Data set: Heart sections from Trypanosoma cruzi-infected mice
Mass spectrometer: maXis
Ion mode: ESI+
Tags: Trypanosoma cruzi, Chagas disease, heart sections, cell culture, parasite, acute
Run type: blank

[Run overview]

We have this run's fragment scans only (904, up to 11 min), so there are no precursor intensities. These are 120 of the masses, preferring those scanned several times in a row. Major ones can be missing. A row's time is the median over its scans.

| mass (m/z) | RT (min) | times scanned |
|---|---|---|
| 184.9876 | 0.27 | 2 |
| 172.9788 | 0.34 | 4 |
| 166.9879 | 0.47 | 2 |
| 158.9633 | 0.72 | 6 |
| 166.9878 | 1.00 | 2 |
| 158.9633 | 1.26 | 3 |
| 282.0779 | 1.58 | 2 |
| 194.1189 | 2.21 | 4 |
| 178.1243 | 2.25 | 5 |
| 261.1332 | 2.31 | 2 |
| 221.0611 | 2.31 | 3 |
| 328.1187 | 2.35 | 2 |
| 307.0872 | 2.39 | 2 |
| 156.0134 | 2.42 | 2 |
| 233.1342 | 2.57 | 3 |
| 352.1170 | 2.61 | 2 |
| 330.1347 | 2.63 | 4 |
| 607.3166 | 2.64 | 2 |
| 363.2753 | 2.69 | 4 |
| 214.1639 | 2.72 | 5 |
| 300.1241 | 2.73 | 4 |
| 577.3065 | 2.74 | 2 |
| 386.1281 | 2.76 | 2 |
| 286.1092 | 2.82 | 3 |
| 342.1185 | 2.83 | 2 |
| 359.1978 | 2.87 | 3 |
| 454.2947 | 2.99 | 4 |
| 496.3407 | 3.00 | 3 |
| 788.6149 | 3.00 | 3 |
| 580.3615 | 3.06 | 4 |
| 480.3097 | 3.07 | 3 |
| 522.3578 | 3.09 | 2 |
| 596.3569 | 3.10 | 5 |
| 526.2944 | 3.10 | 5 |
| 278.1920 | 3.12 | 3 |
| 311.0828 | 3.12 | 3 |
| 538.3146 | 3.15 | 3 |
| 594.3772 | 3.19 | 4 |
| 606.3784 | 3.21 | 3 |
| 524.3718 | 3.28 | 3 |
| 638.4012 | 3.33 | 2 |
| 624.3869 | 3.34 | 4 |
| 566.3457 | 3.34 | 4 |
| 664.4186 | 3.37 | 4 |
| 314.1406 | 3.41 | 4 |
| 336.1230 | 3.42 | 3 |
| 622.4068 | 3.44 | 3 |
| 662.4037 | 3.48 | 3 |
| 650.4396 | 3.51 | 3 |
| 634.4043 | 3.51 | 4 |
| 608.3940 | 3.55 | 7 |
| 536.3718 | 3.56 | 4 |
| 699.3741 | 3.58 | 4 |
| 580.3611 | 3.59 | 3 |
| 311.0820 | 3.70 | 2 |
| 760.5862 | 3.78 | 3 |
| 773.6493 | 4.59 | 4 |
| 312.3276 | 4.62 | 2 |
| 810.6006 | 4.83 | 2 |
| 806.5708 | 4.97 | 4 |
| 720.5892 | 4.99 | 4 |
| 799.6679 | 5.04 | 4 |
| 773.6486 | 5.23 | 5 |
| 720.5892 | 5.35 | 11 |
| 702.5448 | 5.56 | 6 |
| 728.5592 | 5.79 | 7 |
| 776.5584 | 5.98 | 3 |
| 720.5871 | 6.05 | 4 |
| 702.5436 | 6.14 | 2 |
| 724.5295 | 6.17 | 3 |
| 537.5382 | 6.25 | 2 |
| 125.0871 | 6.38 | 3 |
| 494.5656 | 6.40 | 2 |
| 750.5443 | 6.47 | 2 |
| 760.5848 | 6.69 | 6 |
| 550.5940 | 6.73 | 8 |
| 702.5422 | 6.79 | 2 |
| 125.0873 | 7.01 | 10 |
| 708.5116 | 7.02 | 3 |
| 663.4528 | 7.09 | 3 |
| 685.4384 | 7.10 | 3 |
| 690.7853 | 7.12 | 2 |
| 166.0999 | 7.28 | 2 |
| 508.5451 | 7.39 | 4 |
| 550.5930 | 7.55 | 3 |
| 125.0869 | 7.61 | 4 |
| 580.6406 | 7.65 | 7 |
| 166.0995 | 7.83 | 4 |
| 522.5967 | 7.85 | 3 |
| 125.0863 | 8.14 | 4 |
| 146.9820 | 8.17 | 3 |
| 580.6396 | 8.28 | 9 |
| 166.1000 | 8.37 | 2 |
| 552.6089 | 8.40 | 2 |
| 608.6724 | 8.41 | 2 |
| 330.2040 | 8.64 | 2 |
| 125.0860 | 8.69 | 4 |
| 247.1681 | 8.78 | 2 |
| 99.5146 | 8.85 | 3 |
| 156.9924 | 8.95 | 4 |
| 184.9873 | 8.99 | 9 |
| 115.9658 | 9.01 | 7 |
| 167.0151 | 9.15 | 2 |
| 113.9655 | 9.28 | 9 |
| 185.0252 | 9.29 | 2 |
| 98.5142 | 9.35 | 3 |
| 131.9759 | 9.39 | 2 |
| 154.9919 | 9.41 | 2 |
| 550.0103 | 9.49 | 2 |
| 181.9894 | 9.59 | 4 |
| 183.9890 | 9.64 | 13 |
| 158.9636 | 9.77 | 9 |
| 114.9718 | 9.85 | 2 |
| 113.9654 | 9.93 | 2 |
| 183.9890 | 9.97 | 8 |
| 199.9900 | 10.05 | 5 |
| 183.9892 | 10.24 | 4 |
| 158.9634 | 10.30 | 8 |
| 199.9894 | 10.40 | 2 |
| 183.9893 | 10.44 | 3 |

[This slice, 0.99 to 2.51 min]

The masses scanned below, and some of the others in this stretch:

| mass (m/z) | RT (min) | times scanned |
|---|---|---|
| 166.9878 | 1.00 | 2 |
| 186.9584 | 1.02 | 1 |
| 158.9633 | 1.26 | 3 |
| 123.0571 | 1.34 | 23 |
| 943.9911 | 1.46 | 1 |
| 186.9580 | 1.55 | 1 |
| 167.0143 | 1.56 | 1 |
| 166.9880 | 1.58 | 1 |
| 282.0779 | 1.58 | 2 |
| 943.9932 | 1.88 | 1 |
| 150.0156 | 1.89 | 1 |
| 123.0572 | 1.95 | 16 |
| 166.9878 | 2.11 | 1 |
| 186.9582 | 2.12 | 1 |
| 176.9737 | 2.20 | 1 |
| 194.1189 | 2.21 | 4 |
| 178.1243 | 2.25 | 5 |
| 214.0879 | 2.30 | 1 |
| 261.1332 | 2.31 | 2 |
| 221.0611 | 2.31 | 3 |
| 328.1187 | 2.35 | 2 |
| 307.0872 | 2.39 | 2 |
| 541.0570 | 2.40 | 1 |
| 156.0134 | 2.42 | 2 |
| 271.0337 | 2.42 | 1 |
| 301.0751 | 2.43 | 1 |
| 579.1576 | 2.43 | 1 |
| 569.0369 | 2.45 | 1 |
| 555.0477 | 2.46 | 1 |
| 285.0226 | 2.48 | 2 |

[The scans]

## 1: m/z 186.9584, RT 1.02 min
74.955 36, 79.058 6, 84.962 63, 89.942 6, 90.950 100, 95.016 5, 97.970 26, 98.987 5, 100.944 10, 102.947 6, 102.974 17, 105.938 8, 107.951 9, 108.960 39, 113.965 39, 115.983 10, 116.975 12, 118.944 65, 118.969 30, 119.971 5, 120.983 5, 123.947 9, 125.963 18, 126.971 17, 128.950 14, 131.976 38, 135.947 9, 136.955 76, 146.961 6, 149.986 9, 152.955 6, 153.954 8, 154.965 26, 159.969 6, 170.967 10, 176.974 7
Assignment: Reads as inorganic or metal-containing ion. (p = 0.80)

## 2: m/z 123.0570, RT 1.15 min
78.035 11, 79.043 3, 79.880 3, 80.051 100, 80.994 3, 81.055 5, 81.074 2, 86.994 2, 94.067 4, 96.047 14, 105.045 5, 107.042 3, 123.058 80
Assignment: Neutral losses: HCN to 96.047, HNCO to 80.051, CH3NO to 78.035.

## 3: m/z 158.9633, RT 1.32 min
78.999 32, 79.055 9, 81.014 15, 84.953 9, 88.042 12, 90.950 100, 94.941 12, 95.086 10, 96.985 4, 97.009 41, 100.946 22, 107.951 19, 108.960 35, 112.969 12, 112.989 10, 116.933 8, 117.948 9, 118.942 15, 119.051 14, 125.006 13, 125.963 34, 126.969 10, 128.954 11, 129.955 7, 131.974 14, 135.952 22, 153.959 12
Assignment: Reads as salt cluster ion. (p = 0.80)

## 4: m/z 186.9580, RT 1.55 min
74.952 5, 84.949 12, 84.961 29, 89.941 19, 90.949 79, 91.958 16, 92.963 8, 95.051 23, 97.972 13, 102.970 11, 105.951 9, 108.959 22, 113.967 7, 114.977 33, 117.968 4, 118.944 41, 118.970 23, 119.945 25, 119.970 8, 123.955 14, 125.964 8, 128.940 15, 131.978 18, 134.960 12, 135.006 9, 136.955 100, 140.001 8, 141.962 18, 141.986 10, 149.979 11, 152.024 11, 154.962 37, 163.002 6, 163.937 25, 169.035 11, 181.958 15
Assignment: Reads as inorganic or metal-containing ion. A better scan would help confirm this. (p = 0.78)

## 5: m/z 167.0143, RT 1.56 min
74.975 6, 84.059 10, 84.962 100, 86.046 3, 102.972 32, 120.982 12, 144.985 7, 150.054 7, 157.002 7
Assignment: Reads as inorganic or metal-containing ion. (p = 0.80)

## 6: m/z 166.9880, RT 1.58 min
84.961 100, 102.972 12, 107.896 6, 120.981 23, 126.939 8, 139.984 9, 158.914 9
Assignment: Reads as inorganic or metal-containing ion. (p = 0.80)

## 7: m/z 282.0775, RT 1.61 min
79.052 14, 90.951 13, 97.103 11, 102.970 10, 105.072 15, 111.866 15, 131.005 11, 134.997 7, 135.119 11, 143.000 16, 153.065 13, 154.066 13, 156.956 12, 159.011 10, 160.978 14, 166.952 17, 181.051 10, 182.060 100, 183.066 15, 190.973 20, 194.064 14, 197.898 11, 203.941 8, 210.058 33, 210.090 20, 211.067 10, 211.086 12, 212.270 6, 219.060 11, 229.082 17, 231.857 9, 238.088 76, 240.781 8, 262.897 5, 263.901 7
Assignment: Tentative composition C16H12NO4+. A better scan would help confirm this.

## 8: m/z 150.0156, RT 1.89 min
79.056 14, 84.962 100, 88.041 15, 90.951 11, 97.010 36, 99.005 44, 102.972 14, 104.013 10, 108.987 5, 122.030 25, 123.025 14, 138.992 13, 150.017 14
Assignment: Reads as inorganic or metal-containing ion. A better scan would help confirm this. (p = 0.55)

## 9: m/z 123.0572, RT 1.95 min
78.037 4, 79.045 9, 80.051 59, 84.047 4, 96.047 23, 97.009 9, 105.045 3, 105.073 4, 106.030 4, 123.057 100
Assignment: Neutral losses: HCN to 96.047, HNCO to 80.051. By mass alone: 80.051 C5H6N+.

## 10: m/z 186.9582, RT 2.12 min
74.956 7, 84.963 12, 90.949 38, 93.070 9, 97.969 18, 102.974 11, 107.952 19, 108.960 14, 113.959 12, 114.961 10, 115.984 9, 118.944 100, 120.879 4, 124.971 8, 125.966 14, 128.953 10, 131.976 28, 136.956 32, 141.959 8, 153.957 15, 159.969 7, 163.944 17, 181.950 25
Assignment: Reads as inorganic or metal-containing ion. (p = 0.80)

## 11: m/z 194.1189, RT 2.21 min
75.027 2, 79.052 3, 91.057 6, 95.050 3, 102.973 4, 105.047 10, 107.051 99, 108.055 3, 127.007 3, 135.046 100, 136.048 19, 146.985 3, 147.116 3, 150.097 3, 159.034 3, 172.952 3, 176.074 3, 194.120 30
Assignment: Ion formula C11H16NO2+; adduct and structure open. A better scan would help confirm this. (p = 0.98).
Candidates, with the chance of each:
  (4-carboxyphenyl)methyl-trimethylazanium, C[N+](C)(C)Cc1ccc(C(=O)O)cc1 as [M]+: 0.13
  2-phenyl-2-(trimethylazaniumyl)acetate, C[N+](C)(C)C(C(=O)[O-])c1ccccc1 as [M+H]+: 0.03
  C[N+](C)(C)CC(=O)c1ccc(O)cc1 as [M]+ (in silico): 0.03
  none of these: 0.81
Peak formulas, by exact mass:
  194.120 C11H16NO2+ precursor
  135.046 C8H7O2+ loss of C3H9N
  107.051 C7H7O+ loss of C4H9NO

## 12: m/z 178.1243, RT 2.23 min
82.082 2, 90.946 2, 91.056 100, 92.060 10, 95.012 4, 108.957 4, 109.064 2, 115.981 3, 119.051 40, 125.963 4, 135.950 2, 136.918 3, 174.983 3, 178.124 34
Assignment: Ion formula C11H16NO+; adduct and structure open. A better scan would help confirm this. Some main peaks are unassigned, so the spectrum may be mixed.

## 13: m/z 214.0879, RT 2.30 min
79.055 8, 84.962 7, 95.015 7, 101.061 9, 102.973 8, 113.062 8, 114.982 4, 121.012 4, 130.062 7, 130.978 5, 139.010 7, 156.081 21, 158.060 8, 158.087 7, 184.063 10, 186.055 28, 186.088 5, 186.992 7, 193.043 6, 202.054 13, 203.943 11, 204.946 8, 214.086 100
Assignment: Tentative composition C13H12NO2+. A better scan would help confirm this.

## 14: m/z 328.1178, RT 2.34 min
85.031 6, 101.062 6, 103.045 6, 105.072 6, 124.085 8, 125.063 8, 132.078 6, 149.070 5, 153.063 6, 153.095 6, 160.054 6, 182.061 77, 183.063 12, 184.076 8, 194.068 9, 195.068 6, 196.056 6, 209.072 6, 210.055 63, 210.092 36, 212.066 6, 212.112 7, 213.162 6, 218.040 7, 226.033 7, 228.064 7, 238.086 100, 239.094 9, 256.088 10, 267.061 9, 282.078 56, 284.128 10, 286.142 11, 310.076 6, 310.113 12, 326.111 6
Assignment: Likely formula C18H17NO5 ([M+H]+, ion C18H18NO5+). (p = 0.86).
Peak formulas, by exact mass:
  284.128 C17H18NO3+ loss of CO2
  282.078 C16H12NO4+ loss of C2H6O
  238.086 C15H12NO2+ loss of C3H6O3
  228.064 C13H10NO3+ loss of C5H8O2
  210.092 C14H12NO+ loss of C4H6O4
  210.055 C13H8NO2+ loss of C5H10O3
  184.076 C12H10NO+ loss of C6H8O4
  182.061 C12H8NO+ loss of C6H10O4
  105.072 C8H9+
  101.062 C5H9O2+

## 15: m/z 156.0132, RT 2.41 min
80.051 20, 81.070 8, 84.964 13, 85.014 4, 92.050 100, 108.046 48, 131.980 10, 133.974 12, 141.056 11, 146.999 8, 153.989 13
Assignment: Ion formula C6H6NO2S+; adduct and structure open. (p = 1.00).
Peak formulas, by exact mass:
  108.046 C6H6NO+ loss of OS
  92.050 C6H6N+ loss of O2S
  80.051 C5H6N+ loss of CO2S

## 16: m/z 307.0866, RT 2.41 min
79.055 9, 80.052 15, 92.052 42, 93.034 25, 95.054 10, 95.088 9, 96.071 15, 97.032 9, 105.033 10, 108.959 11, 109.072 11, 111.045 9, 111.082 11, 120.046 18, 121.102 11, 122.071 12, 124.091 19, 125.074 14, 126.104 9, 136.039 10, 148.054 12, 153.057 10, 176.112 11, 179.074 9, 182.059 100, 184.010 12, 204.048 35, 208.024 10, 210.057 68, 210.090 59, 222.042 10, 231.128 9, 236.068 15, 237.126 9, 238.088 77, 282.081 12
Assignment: Tentative composition C13H15N4O3S+. (p = 0.88). Likely class: Benzene and substituted derivatives. A better scan would help confirm this.
Peak formulas, by exact mass:
  204.048 C11H10NOS+ loss of C2H5N3O2
  148.054 C4H10N3OS+ loss of C9H5NO2
  136.039 C7H6NO2+ loss of C6H9N3OS
  122.071 C6H8N3+ loss of C7H7NO3S
  121.102 C9H13+ loss of C4H2N4O3S
  111.082 C7H11O+ loss of C6H4N4O2S
  111.045 C6H7O2+ loss of C7H8N4OS
  105.033 C7H5O+
  93.034 C6H5O+
  92.052 C3H10NS+
  79.055 C6H7+

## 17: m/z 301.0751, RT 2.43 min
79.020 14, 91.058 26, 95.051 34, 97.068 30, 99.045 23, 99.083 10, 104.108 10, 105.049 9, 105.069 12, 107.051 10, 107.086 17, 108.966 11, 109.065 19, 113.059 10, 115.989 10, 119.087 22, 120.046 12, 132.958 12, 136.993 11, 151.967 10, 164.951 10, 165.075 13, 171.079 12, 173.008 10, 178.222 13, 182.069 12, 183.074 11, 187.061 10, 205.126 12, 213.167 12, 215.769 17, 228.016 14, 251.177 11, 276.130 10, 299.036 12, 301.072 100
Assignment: By mass alone: 95.051 C6H7O+.

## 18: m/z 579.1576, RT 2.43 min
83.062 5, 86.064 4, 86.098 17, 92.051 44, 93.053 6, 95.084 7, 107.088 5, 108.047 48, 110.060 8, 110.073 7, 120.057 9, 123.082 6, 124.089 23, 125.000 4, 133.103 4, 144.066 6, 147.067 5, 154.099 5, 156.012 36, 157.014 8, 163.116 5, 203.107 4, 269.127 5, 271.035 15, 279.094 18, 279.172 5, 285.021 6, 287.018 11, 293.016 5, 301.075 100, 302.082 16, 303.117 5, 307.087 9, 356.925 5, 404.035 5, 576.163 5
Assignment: By mass alone: 86.098 C5H12N+, 83.062 C4H7N2+. Possible markers: 86.098 (leucine or isoleucine immonium).

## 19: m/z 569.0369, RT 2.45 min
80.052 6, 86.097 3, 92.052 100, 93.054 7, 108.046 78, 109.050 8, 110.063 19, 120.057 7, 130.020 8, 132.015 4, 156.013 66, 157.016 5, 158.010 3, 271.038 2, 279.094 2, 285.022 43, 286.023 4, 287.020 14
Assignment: Ion formula C20H19Cl2N8O4S2+; adduct and structure open. (p = 0.98). Likely class: Benzene and substituted derivatives.
Peak formulas, by exact mass:
  92.052 C3H10NS+

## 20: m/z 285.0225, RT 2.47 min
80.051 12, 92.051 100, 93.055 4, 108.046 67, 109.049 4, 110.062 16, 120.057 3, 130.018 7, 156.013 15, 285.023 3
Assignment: C10H9ClN4O2S, seen as [M+H]+. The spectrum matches Sulfachloropyridazine, Nc1ccc(S(=O)(=O)Nc2ccc(Cl)nn2)cc1 (MSI level 2). Compound class: Benzenoids / Benzene and substituted derivatives.
Peak formulas, by exact mass:
  285.023 C10H10ClN4O2S+ precursor
  156.013 C6H6NO2S+ (piece *S(=O)(=O)c1ccc(N)cc1)
  120.057 C6H6N3+ loss of C4H4ClNO2S
  110.062 C6H8NO+ loss of C4H2ClN3OS
  80.051 C5H6N+

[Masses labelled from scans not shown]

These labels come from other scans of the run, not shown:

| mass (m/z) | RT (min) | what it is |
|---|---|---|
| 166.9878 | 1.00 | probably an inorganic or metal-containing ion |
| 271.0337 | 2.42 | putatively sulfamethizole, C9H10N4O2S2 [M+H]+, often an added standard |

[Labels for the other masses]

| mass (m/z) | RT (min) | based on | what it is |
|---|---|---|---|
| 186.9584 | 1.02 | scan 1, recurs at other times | probably an inorganic or metal-containing ion (perhaps background, or a peak's tail) |
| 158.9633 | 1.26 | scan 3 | probably a salt cluster ion |
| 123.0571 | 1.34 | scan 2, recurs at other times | no label (perhaps background, or a peak's tail) |
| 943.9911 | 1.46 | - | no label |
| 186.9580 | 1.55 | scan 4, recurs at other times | probably an inorganic or metal-containing ion (perhaps background, or a peak's tail) |
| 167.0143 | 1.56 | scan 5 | probably an inorganic or metal-containing ion |
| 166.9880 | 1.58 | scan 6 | probably an inorganic or metal-containing ion |
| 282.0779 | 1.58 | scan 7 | tentatively C16H12NO4+ |
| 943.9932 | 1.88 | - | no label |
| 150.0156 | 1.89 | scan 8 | probably an inorganic or metal-containing ion |
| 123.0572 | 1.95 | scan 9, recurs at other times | no label (perhaps background, or a peak's tail) |
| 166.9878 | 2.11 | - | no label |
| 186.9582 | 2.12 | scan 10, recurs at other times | probably an inorganic or metal-containing ion (perhaps background, or a peak's tail) |
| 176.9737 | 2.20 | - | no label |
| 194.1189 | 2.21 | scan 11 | probably C11H16NO2+ |
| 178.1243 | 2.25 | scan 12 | probably C11H16NO+ (the spectrum may be mixed) |
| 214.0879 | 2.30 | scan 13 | tentatively C13H12NO2+ |
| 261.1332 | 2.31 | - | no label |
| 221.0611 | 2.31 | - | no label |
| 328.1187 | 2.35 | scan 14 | probably C18H17NO5 [M+H]+ |
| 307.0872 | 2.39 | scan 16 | tentatively C13H15N4O3S+ |
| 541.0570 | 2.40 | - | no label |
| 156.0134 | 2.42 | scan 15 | C6H6NO2S+ |
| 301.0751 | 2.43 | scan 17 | no label |
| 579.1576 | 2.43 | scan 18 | no label |
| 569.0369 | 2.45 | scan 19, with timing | probably [2M+H]+ of the molecule that gives 285.0226 (putatively Sulfachloropyridazine), often an added standard |
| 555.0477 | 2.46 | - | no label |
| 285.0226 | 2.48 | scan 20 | putatively Sulfachloropyridazine, C10H9ClN4O2S [M+H]+, often an added standard |

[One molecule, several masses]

- At 2.48 min, 2 masses probably come from one molecule, putatively Sulfachloropyridazine (C10H9ClN4O2S), often an added standard: 285.0226 [M+H]+ and 569.0369 [2M+H]+.